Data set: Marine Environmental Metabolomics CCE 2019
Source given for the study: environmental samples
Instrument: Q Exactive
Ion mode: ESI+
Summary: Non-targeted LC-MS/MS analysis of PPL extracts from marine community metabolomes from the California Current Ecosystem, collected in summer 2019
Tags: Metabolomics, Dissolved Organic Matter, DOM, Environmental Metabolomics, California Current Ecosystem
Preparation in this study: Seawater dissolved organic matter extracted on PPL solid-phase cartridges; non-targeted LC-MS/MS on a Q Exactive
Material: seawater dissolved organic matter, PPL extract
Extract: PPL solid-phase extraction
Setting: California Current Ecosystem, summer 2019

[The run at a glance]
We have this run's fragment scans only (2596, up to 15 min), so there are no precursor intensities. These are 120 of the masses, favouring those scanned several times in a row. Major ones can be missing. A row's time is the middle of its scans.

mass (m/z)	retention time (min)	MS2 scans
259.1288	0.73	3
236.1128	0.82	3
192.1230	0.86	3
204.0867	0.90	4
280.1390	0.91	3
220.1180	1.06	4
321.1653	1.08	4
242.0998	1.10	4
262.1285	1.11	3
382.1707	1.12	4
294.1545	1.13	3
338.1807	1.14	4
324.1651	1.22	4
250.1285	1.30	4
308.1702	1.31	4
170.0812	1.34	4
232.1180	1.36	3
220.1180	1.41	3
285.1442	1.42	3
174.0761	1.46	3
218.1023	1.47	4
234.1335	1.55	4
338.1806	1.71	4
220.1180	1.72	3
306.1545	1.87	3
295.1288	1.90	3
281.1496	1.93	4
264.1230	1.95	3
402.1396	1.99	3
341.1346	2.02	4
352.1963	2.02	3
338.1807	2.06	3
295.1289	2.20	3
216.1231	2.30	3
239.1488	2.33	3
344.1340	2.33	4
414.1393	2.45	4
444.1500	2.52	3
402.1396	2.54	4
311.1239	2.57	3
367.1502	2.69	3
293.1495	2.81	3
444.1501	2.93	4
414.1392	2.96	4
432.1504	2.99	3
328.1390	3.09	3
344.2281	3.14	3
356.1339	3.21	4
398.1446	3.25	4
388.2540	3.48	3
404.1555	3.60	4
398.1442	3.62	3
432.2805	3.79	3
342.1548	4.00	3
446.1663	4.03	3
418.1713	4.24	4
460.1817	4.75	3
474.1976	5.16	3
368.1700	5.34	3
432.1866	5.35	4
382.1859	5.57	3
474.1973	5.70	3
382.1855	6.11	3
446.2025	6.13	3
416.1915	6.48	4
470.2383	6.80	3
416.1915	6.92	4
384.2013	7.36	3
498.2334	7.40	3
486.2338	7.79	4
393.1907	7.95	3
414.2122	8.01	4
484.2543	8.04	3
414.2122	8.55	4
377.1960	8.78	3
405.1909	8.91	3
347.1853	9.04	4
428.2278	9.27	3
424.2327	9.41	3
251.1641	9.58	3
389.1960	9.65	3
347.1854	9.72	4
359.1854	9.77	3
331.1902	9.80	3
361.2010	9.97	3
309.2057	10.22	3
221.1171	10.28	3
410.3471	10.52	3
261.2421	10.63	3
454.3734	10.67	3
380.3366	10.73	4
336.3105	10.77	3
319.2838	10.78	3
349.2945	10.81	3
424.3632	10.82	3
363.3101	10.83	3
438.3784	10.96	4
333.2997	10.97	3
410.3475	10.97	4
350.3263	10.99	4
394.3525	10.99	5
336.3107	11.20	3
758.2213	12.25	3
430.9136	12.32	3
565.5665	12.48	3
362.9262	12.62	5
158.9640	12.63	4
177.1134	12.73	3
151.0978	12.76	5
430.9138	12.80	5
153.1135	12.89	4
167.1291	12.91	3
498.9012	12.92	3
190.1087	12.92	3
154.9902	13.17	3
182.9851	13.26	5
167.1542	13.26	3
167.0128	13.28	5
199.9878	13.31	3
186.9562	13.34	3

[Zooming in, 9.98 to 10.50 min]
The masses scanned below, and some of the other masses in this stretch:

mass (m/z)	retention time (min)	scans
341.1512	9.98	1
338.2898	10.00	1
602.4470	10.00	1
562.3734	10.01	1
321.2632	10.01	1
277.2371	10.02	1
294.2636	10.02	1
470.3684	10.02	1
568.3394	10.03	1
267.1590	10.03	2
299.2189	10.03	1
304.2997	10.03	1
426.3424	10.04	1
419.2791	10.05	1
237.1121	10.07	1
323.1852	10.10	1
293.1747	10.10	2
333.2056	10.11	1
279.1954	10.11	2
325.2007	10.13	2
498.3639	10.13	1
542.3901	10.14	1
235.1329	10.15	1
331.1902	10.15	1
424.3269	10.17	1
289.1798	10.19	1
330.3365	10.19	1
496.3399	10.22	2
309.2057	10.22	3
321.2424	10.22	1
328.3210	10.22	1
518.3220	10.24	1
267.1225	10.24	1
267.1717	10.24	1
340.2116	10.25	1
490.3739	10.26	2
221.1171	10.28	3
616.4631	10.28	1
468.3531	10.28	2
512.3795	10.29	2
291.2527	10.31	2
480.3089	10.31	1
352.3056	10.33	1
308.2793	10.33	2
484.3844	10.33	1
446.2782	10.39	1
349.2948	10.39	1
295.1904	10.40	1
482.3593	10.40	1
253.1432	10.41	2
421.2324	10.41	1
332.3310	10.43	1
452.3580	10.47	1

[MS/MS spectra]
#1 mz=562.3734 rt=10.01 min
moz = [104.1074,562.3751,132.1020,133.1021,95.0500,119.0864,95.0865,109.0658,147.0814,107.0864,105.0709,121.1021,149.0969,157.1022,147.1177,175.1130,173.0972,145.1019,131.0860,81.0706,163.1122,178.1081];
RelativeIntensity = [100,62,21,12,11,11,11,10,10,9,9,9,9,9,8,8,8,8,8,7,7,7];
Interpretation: Ion formula probably C32H52NO7+. Confidence 0.80.
Annotated peaks: m/z 81.0706 C6H9+; m/z 95.0500 C6H7O+; m/z 95.0865 C7H11+; m/z 104.1074 C5H14NO+; m/z 105.0709 C8H9+; m/z 107.0864 C8H11+; m/z 109.0658 C7H9O+; m/z 119.0864 C9H11+; m/z 121.1021 C9H13+; m/z 131.0860 C10H11+; m/z 132.1020 C6H14NO2+; m/z 133.1021 C10H13+; m/z 145.1019 C11H13+; m/z 147.0814 C10H11O+; m/z 147.1177 C11H15+; m/z 149.0969 C10H13O+; m/z 157.1022 C12H13+; m/z 163.1122 C11H15O+; m/z 173.0972 C12H13O+; m/z 175.1130 C12H15O+; m/z 178.1081 C7H16NO4+; m/z 562.3751 C32H52NO7+ precursor

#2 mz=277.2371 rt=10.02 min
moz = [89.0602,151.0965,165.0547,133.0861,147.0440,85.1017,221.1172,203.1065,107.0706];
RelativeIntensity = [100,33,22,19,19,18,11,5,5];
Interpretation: [M+H]+ of C15H32O4; best candidate, uncertain: 2-[2-(2-nonoxyethoxy)ethoxy]ethanol, CCCCCCCCCOCCOCCOCCO. Confidence 0.62. Likely class: Organooxygen compounds.
Annotated peaks: m/z 85.1017 C6H13+; m/z 107.0706 C4H11O3+; m/z 151.0965 C6H15O4+
Possible structures for C15H32O4 [M+H]+ (probability): 2-[2-(2-nonoxyethoxy)ethoxy]ethanol, CCCCCCCCCOCCOCCOCCO: 0.62; not listed: 0.38

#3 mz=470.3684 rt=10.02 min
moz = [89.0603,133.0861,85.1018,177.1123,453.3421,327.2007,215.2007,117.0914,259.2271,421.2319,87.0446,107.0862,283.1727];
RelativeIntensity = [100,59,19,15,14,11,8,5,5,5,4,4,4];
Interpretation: [M+NH4]+ of C23H48O8; best candidate, uncertain: CCCCCCCCCOCCOCCOCCOCCOCCOCCOCCO. Confidence 0.60. Likely class: Organooxygen compounds.
Annotated peaks: m/z 85.1018 C6H13+; m/z 87.0446 C4H7O2+; m/z 89.0603 C4H9O2+; m/z 107.0862 C8H11+; m/z 117.0914 C6H13O2+; m/z 133.0861 C6H13O3+; m/z 177.1123 C8H17O4+; m/z 215.2007 C13H27O2+
Possible structures for C23H48O8 [M+NH4]+ (probability): CCCCCCCCCOCCOCCOCCOCCOCCOCCOCCO: 0.60; not listed: 0.40

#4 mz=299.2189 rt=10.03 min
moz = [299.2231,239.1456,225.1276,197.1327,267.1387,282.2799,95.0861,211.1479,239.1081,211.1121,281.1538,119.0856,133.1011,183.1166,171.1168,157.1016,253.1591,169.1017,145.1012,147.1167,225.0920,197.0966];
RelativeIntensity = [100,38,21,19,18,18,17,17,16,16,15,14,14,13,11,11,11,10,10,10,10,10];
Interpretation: Comes out with scan 2, and the two masses fit one molecule, C15H32O4, as [M+H]+ there and [M+Na]+ here. Without that clue: Low-mass fragments fit 95.0861 C7H11+. No formula scored well. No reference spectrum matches.

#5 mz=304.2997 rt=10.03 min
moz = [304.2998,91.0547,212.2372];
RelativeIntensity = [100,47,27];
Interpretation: [M]+ of C21H38N: Benzododecinium, CCCCCCCCCCCC[N+](C)(C)Cc1ccccc1, or an isomer much like it. Confidence 0.97. Likely class: Benzene and substituted derivatives.
Annotated peaks: m/z 91.0547 C7H7+; m/z 212.2372 C14H30N+ (loss of C7H8); m/z 304.2998 C21H38N+ precursor

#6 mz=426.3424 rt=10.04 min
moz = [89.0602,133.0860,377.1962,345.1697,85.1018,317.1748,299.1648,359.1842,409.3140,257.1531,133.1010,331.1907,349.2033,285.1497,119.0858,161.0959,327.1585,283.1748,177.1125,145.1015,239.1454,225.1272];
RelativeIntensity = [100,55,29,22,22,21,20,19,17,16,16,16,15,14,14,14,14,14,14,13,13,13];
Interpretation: [M+NH4]+ of C21H44O7; a weak lead is CCCCCCCCCOCCOCCOCCOCCOCCOCCO or something close to it. Confidence 0.51. Likely class: Organooxygen compounds.
Annotated peaks: m/z 85.1018 C6H13+; m/z 89.0602 C4H9O2+; m/z 119.0858 C9H11+; m/z 133.0860 C6H13O3+; m/z 133.1010 C10H13+; m/z 145.1015 C11H13+; m/z 161.0959 C11H13O+; m/z 177.1125 C8H17O4+
Possible structures for C21H44O7 [M+NH4]+ (probability): CCCCCCCCCOCCOCCOCCOCCOCCOCCO: 0.22; not listed: 0.78

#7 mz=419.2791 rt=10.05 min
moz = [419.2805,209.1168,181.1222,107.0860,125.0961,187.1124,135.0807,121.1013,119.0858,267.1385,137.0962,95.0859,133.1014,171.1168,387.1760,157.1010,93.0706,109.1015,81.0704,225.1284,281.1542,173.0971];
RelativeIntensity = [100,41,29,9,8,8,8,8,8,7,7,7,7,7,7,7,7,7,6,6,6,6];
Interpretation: The ion is C25H39O5+. Confidence 0.99.
Annotated peaks: m/z 81.0704 C6H9+; m/z 93.0706 C7H9+; m/z 95.0859 C7H11+; m/z 107.0860 C8H11+; m/z 109.1015 C8H13+; m/z 119.0858 C9H11+; m/z 121.1013 C9H13+; m/z 125.0961 C8H13O+; m/z 133.1014 C10H13+; m/z 135.0807 C9H11O+; m/z 137.0962 C9H13O+; m/z 157.1010 C12H13+; m/z 171.1168 C13H15+; m/z 173.0971 C12H13O+; m/z 181.1222 C11H17O2+; m/z 187.1124 C13H15O+; m/z 225.1284 C16H17O+; m/z 419.2805 C25H39O5+ precursor

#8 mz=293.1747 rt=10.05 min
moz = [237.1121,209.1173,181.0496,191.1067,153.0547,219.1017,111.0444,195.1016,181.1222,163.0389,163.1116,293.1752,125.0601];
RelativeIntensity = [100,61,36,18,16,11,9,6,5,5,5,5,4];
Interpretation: C17H25O4+; most likely C17H24O4 as [M+H]+. No structure assigned. Confidence 0.83.
Annotated peaks: m/z 111.0444 C6H7O2+; m/z 125.0601 C7H9O2+; m/z 153.0547 C8H9O3+; m/z 163.0389 C9H7O3+; m/z 163.1116 C11H15O+; m/z 181.0496 C9H9O4+; m/z 181.1222 C11H17O2+; m/z 191.1067 C12H15O2+; m/z 195.1016 C11H15O3+ (loss of C6H10O); m/z 209.1173 C12H17O3+ (loss of C5H8O); m/z 219.1017 C13H15O3+ (loss of C4H10O); m/z 237.1121 C13H17O4+ (loss of C4H8); m/z 293.1752 C17H25O4+ precursor

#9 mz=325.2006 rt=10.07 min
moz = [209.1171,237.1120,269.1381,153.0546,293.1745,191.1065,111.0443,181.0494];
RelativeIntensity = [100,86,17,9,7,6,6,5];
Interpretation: C18H29O5+; most likely C18H28O5 as [M+H]+. No structure assigned.

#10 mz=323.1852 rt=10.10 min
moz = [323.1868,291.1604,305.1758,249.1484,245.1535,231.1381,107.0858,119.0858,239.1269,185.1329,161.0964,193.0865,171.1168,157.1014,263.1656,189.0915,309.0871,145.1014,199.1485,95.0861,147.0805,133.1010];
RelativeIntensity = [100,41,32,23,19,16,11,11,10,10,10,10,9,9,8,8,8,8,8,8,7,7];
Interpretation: C18H27O5+; most likely C18H26O5 as [M+H]+. No structure assigned. Confidence 0.89.
Annotated peaks: m/z 95.0861 C7H11+; m/z 107.0858 C8H11+; m/z 119.0858 C9H11+; m/z 133.1010 C10H13+; m/z 145.1014 C11H13+; m/z 147.0805 C10H11O+; m/z 157.1014 C12H13+; m/z 161.0964 C11H13O+; m/z 171.1168 C13H15+; m/z 185.1329 C14H17+; m/z 189.0915 C12H13O2+; m/z 193.0865 C11H13O3+; m/z 199.1485 C15H19+; m/z 231.1381 C15H19O2+ (loss of C3H8O3); m/z 263.1656 C16H23O3+ (loss of C2H4O2); m/z 291.1604 C17H23O4+ (loss of CH4O); m/z 305.1758 C18H25O4+ (loss of H2O); m/z 323.1868 C18H27O5+ precursor

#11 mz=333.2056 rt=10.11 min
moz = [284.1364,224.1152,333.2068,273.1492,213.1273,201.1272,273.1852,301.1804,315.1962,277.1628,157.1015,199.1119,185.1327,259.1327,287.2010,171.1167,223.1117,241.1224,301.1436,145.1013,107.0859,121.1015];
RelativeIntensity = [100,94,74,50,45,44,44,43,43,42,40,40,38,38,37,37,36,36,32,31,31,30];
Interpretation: The ion is C20H29O4+. Confidence 1.00.
Annotated peaks: m/z 107.0859 C8H11+; m/z 121.1015 C9H13+; m/z 145.1013 C11H13+; m/z 157.1015 C12H13+; m/z 171.1167 C13H15+; m/z 185.1327 C14H17+; m/z 199.1119 C14H15O+; m/z 201.1272 C14H17O+; m/z 213.1273 C15H17O+; m/z 273.1492 C17H21O3+ (loss of C3H8O); m/z 273.1852 C18H25O2+ (loss of C2H4O2); m/z 287.2010 C19H27O2+ (loss of CH2O2); m/z 301.1804 C19H25O3+ (loss of CH4O); m/z 315.1962 C20H27O3+ (loss of H2O); m/z 333.2068 C20H29O4+ precursor

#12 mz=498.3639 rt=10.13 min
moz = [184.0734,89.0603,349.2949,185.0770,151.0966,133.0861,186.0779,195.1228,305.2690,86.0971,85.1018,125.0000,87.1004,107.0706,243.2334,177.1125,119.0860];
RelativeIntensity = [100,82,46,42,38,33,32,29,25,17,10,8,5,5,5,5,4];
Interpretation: Low-mass fragments fit 133.0861 C6H13O3+, 107.0706 C4H11O3+, 89.0603 C4H9O2+, 86.0971 C5H12N+, 85.1018 C6H13+. No formula scored well. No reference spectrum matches.

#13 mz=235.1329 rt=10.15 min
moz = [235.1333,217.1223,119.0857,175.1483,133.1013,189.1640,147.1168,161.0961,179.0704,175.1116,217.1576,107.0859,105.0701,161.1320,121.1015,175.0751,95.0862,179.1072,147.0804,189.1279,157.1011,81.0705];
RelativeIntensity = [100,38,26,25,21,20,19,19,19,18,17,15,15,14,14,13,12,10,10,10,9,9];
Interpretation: C14H19O3+; most likely C14H18O3 as [M+H]+. No structure assigned. Confidence 0.84.
Annotated peaks: m/z 81.0705 C6H9+; m/z 95.0862 C7H11+; m/z 105.0701 C8H9+; m/z 107.0859 C8H11+; m/z 119.0857 C9H11+; m/z 121.1015 C9H13+; m/z 133.1013 C10H13+; m/z 147.0804 C10H11O+ (loss of C4H8O2); m/z 147.1168 C11H15+ (loss of C3H4O3); m/z 157.1011 C12H13+ (loss of C2H6O3); m/z 161.0961 C11H13O+ (loss of C3H6O2); m/z 175.0751 C11H11O2+ (loss of C3H8O); m/z 175.1116 C12H15O+ (loss of C2H4O2); m/z 179.0704 C10H11O3+ (loss of C4H8); m/z 179.1072 C11H15O2+ (loss of C3H4O); m/z 189.1279 C13H17O+ (loss of CH2O2); m/z 217.1223 C14H17O2+ (loss of H2O); m/z 235.1333 C14H19O3+ precursor

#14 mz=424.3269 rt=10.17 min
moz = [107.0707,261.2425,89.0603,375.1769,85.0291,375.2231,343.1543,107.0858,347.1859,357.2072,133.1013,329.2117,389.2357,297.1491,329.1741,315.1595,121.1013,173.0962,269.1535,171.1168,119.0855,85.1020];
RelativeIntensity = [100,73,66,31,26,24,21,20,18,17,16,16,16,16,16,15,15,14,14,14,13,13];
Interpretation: C21H46NO7+; most likely C21H42O7 as [M+NH4]+. No structure assigned. A better scan would help confirm this. Confidence 0.84.
Annotated peaks: m/z 85.0291 C4H5O2+; m/z 85.1020 C6H13+; m/z 89.0603 C4H9O2+; m/z 107.0707 C4H11O3+; m/z 107.0858 C8H11+; m/z 119.0855 C9H11+; m/z 121.1013 C9H13+; m/z 133.1013 C10H13+; m/z 171.1168 C13H15+; m/z 173.0962 C12H13O+; m/z 261.2425 C15H33O3+

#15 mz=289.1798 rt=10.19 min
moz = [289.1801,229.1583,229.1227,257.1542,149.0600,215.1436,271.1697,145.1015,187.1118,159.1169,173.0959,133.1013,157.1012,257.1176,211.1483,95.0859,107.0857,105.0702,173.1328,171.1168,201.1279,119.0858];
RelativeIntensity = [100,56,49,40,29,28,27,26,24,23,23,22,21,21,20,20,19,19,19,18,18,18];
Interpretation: The ion is C18H25O3+. Confidence 0.99.
Annotated peaks: m/z 95.0859 C7H11+; m/z 105.0702 C8H9+; m/z 107.0857 C8H11+; m/z 119.0858 C9H11+; m/z 133.1013 C10H13+; m/z 145.1015 C11H13+; m/z 149.0600 C9H9O2+; m/z 157.1012 C12H13+; m/z 159.1169 C12H15+; m/z 171.1168 C13H15+; m/z 173.0959 C12H13O+; m/z 173.1328 C13H17+; m/z 187.1118 C13H15O+; m/z 201.1279 C14H17O+ (loss of C4H8O2); m/z 211.1483 C16H19+ (loss of C2H6O3); m/z 215.1436 C15H19O+ (loss of C3H6O2); m/z 229.1227 C15H17O2+ (loss of C3H8O); m/z 257.1542 C17H21O2+ (loss of CH4O); m/z 271.1697 C18H23O2+ (loss of H2O); m/z 289.1801 C18H25O3+ precursor

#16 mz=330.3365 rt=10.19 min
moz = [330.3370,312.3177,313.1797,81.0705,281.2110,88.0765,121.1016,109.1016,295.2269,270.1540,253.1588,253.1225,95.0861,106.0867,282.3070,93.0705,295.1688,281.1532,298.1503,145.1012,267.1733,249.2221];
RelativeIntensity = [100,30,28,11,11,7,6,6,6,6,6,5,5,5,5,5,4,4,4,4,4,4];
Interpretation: Ion formula probably C20H44NO2+. A better scan would help confirm this.

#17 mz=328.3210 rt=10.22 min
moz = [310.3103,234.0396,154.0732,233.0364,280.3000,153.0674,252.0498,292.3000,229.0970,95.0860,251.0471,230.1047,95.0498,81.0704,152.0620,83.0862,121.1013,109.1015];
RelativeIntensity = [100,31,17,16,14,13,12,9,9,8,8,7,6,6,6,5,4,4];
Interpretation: C20H42NO2+; most likely C20H41NO2 as [M+H]+. No structure assigned.

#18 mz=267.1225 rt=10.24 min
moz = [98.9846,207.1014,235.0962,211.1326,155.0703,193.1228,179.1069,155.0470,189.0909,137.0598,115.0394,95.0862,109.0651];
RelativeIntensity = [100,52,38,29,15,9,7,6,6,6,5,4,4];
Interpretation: C14H19O5+; most likely C14H18O5 as [M+H]+. No structure assigned.

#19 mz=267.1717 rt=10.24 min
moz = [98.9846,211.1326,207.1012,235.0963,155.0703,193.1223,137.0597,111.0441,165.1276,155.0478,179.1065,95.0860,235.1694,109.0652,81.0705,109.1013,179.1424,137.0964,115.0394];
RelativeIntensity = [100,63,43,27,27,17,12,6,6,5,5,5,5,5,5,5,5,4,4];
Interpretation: [M+H]+ of C12H27O4P; best candidate, uncertain: Tributyl phosphate, CCCCOP(=O)(OCCCC)OCCCC. Some main peaks are unassigned, so the spectrum may be mixed.

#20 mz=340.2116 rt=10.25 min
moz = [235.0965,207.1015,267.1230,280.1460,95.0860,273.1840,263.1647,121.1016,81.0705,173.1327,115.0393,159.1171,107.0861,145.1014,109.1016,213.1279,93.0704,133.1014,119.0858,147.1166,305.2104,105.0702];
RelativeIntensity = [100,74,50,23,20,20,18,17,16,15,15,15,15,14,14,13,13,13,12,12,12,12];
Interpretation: Ion formula probably C18H30NO5+. A better scan would help confirm this. Confidence 0.70.
Annotated peaks: m/z 81.0705 C6H9+; m/z 93.0704 C7H9+; m/z 95.0860 C7H11+; m/z 105.0702 C8H9+; m/z 107.0861 C8H11+; m/z 109.1016 C8H13+; m/z 115.0393 C5H7O3+; m/z 119.0858 C9H11+; m/z 121.1016 C9H13+; m/z 133.1014 C10H13+; m/z 145.1014 C11H13+; m/z 147.1166 C11H15+; m/z 159.1171 C12H15+; m/z 173.1327 C13H17+; m/z 207.1015 C12H15O3+; m/z 213.1279 C15H17O+; m/z 263.1647 C16H23O3+ (loss of C2H7NO2); m/z 267.1230 C14H19O5+ (loss of C4H11N)

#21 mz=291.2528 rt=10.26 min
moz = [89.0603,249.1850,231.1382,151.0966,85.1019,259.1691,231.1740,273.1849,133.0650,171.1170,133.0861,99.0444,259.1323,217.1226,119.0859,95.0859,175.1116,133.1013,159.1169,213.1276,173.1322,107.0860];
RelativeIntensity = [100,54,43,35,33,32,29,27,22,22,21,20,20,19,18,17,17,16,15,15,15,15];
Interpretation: Ion formula probably C16H35O4+.

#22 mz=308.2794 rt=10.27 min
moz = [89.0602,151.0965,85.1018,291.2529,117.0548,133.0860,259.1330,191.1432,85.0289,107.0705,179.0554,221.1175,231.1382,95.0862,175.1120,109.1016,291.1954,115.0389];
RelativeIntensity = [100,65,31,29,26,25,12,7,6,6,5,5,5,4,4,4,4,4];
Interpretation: [M+NH4]+ of C16H34O4; a weak lead is 2-[2-(2-decoxyethoxy)ethoxy]ethanol, CCCCCCCCCCOCCOCCOCCO or something close to it. Confidence 0.52. Likely class: Organooxygen compounds.
Annotated peaks: m/z 85.0289 C4H5O2+; m/z 85.1018 C6H13+; m/z 95.0862 C7H11+; m/z 107.0705 C4H11O3+; m/z 109.1016 C8H13+; m/z 117.0548 C5H9O3+; m/z 151.0965 C6H15O4+

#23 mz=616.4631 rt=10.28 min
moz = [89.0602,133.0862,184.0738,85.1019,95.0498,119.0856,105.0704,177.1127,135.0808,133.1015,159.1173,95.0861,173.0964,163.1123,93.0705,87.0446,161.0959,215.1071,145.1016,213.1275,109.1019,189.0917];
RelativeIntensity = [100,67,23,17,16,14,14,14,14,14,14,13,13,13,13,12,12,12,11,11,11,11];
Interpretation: C30H66NO11+; most likely C30H62O11 as [M+NH4]+. No structure assigned. Confidence 0.74.
Annotated peaks: m/z 85.1019 C6H13+; m/z 87.0446 C4H7O2+; m/z 89.0602 C4H9O2+; m/z 93.0705 C7H9+; m/z 95.0498 C6H7O+; m/z 95.0861 C7H11+; m/z 105.0704 C8H9+; m/z 109.1019 C8H13+; m/z 119.0856 C9H11+; m/z 133.0862 C6H13O3+; m/z 133.1015 C10H13+; m/z 135.0808 C9H11O+; m/z 145.1016 C11H13+; m/z 159.1173 C12H15+; m/z 161.0959 C11H13O+; m/z 163.1123 C11H15O+; m/z 173.0964 C12H13O+; m/z 177.1127 C8H17O4+; m/z 189.0917 C12H13O2+; m/z 213.1275 C15H17O+; m/z 215.1071 C14H15O2+
Possible structures for C30H62O11 [M+NH4]+ (probability): CCCCCCCCCCOCCOCCOCCOCCOCCOCCOCCOCCOCCOCCO: 0.19; not listed: 0.81

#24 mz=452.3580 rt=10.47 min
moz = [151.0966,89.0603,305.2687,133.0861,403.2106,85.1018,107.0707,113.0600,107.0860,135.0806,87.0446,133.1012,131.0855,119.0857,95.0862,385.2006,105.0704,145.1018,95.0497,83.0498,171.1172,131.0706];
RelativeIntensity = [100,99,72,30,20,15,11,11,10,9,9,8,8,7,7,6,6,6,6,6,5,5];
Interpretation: Ion formula probably C23H50NO7+. The call may need more than this one scan. Confidence 0.70.
Annotated peaks: m/z 83.0498 C5H7O+; m/z 85.1018 C6H13+; m/z 87.0446 C4H7O2+; m/z 89.0603 C4H9O2+; m/z 95.0497 C6H7O+; m/z 95.0862 C7H11+; m/z 105.0704 C8H9+; m/z 107.0707 C4H11O3+; m/z 107.0860 C8H11+; m/z 113.0600 C6H9O2+; m/z 119.0857 C9H11+; m/z 131.0706 C6H11O3+; m/z 131.0855 C10H11+; m/z 133.0861 C6H13O3+; m/z 133.1012 C10H13+; m/z 135.0806 C9H11O+; m/z 145.1018 C11H13+; m/z 151.0966 C6H15O4+; m/z 171.1172 C13H15+

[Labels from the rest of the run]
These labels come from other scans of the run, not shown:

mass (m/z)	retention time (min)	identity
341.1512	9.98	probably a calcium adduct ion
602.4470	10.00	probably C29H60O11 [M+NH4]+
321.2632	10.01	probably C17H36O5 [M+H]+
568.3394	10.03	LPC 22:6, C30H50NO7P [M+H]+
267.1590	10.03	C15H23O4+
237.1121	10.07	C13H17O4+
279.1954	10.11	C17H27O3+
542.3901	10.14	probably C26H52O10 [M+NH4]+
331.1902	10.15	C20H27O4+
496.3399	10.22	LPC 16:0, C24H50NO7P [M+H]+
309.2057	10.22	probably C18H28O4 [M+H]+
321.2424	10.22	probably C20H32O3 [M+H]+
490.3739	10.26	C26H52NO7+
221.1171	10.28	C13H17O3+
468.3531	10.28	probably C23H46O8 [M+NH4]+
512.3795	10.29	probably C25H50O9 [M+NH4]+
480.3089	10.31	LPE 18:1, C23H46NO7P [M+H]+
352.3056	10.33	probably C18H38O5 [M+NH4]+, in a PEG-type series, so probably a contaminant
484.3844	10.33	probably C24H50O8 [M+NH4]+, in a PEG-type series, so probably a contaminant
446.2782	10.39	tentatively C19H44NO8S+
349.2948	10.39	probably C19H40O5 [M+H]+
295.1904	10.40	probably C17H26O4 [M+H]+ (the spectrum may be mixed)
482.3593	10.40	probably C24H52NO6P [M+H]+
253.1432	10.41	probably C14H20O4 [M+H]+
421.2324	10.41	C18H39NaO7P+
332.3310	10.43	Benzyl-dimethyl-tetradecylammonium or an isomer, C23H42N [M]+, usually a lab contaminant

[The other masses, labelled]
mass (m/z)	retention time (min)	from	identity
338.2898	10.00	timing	probably [M+NH4]+ of the molecule that gives 321.2632 (C17H36O5)
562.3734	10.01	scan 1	tentatively C32H52NO7+
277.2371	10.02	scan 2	tentatively 2-[2-(2-nonoxyethoxy)ethoxy]ethanol, C15H32O4 [M+H]+, usually a lab contaminant
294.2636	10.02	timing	probably [M+NH4]+ of the molecule that gives 277.2371 (tentatively 2-[2-(2-nonoxyethoxy)ethoxy]ethanol), usually a lab contaminant
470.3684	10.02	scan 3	tentatively CCCCCCCCCOCCOCCOCCOCCOCCOCCOCCO, C23H48O8 [M+NH4]+, usually a lab contaminant
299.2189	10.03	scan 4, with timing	probably [M+Na]+ of the molecule that gives 277.2371 (tentatively 2-[2-(2-nonoxyethoxy)ethoxy]ethanol), usually a lab contaminant
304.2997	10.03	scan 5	Benzododecinium or an isomer, C21H38N [M]+, usually a lab contaminant
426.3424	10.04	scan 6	tentatively CCCCCCCCCOCCOCCOCCOCCOCCOCCO or an isomer, C21H44O7 [M+NH4]+, usually a lab contaminant
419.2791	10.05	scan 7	C25H39O5+
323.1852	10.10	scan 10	probably C18H26O5 [M+H]+
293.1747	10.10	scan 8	probably C17H24O4 [M+H]+
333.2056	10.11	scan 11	C20H29O4+
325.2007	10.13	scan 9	probably C18H28O5 [M+H]+
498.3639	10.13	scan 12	unknown
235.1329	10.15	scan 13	probably C14H18O3 [M+H]+
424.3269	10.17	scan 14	probably C21H42O7 [M+NH4]+
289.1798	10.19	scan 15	C18H25O3+
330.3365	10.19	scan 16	tentatively C20H44NO2+
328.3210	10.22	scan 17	probably C20H41NO2 [M+H]+
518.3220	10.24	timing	probably [M+Na]+ of the molecule that gives 496.3399 (LPC 16:0)
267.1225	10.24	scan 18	probably C14H18O5 [M+H]+
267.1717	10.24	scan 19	tentatively Tributyl phosphate, C12H27O4P [M+H]+ (the spectrum may be mixed), usually a lab contaminant
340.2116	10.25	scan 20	tentatively C18H30NO5+
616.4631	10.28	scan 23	probably C30H62O11 [M+NH4]+
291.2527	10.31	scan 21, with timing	probably [M+H]+ of the molecule that gives 308.2793 (tentatively 2-[2-(2-decoxyethoxy)ethoxy]ethanol or an isomer), usually a lab contaminant
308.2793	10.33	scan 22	tentatively 2-[2-(2-decoxyethoxy)ethoxy]ethanol or an isomer, C16H34O4 [M+NH4]+, usually a lab contaminant
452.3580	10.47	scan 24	tentatively C23H50NO7+

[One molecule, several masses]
- At 10.01 min, 2 masses probably come from one molecule, C17H36O5: 321.2632 [M+H]+ and 338.2898 [M+NH4]+.
- At 10.02 min, 3 masses probably come from one molecule, tentatively 2-[2-(2-nonoxyethoxy)ethoxy]ethanol (C15H32O4), usually a lab contaminant: 277.2371 [M+H]+, 299.2189 [M+Na]+ and 294.2636 [M+NH4]+.
- At 10.22 min, 2 masses probably come from one molecule, LPC 16:0 (C24H50NO7P): 496.3399 [M+H]+ and 518.3220 [M+Na]+.
- At 10.33 min, 2 masses probably come from one molecule, tentatively 2-[2-(2-decoxyethoxy)ethoxy]ethanol or an isomer (C16H34O4), usually a lab contaminant: 308.2793 [M+NH4]+ and 291.2527 [M+H]+.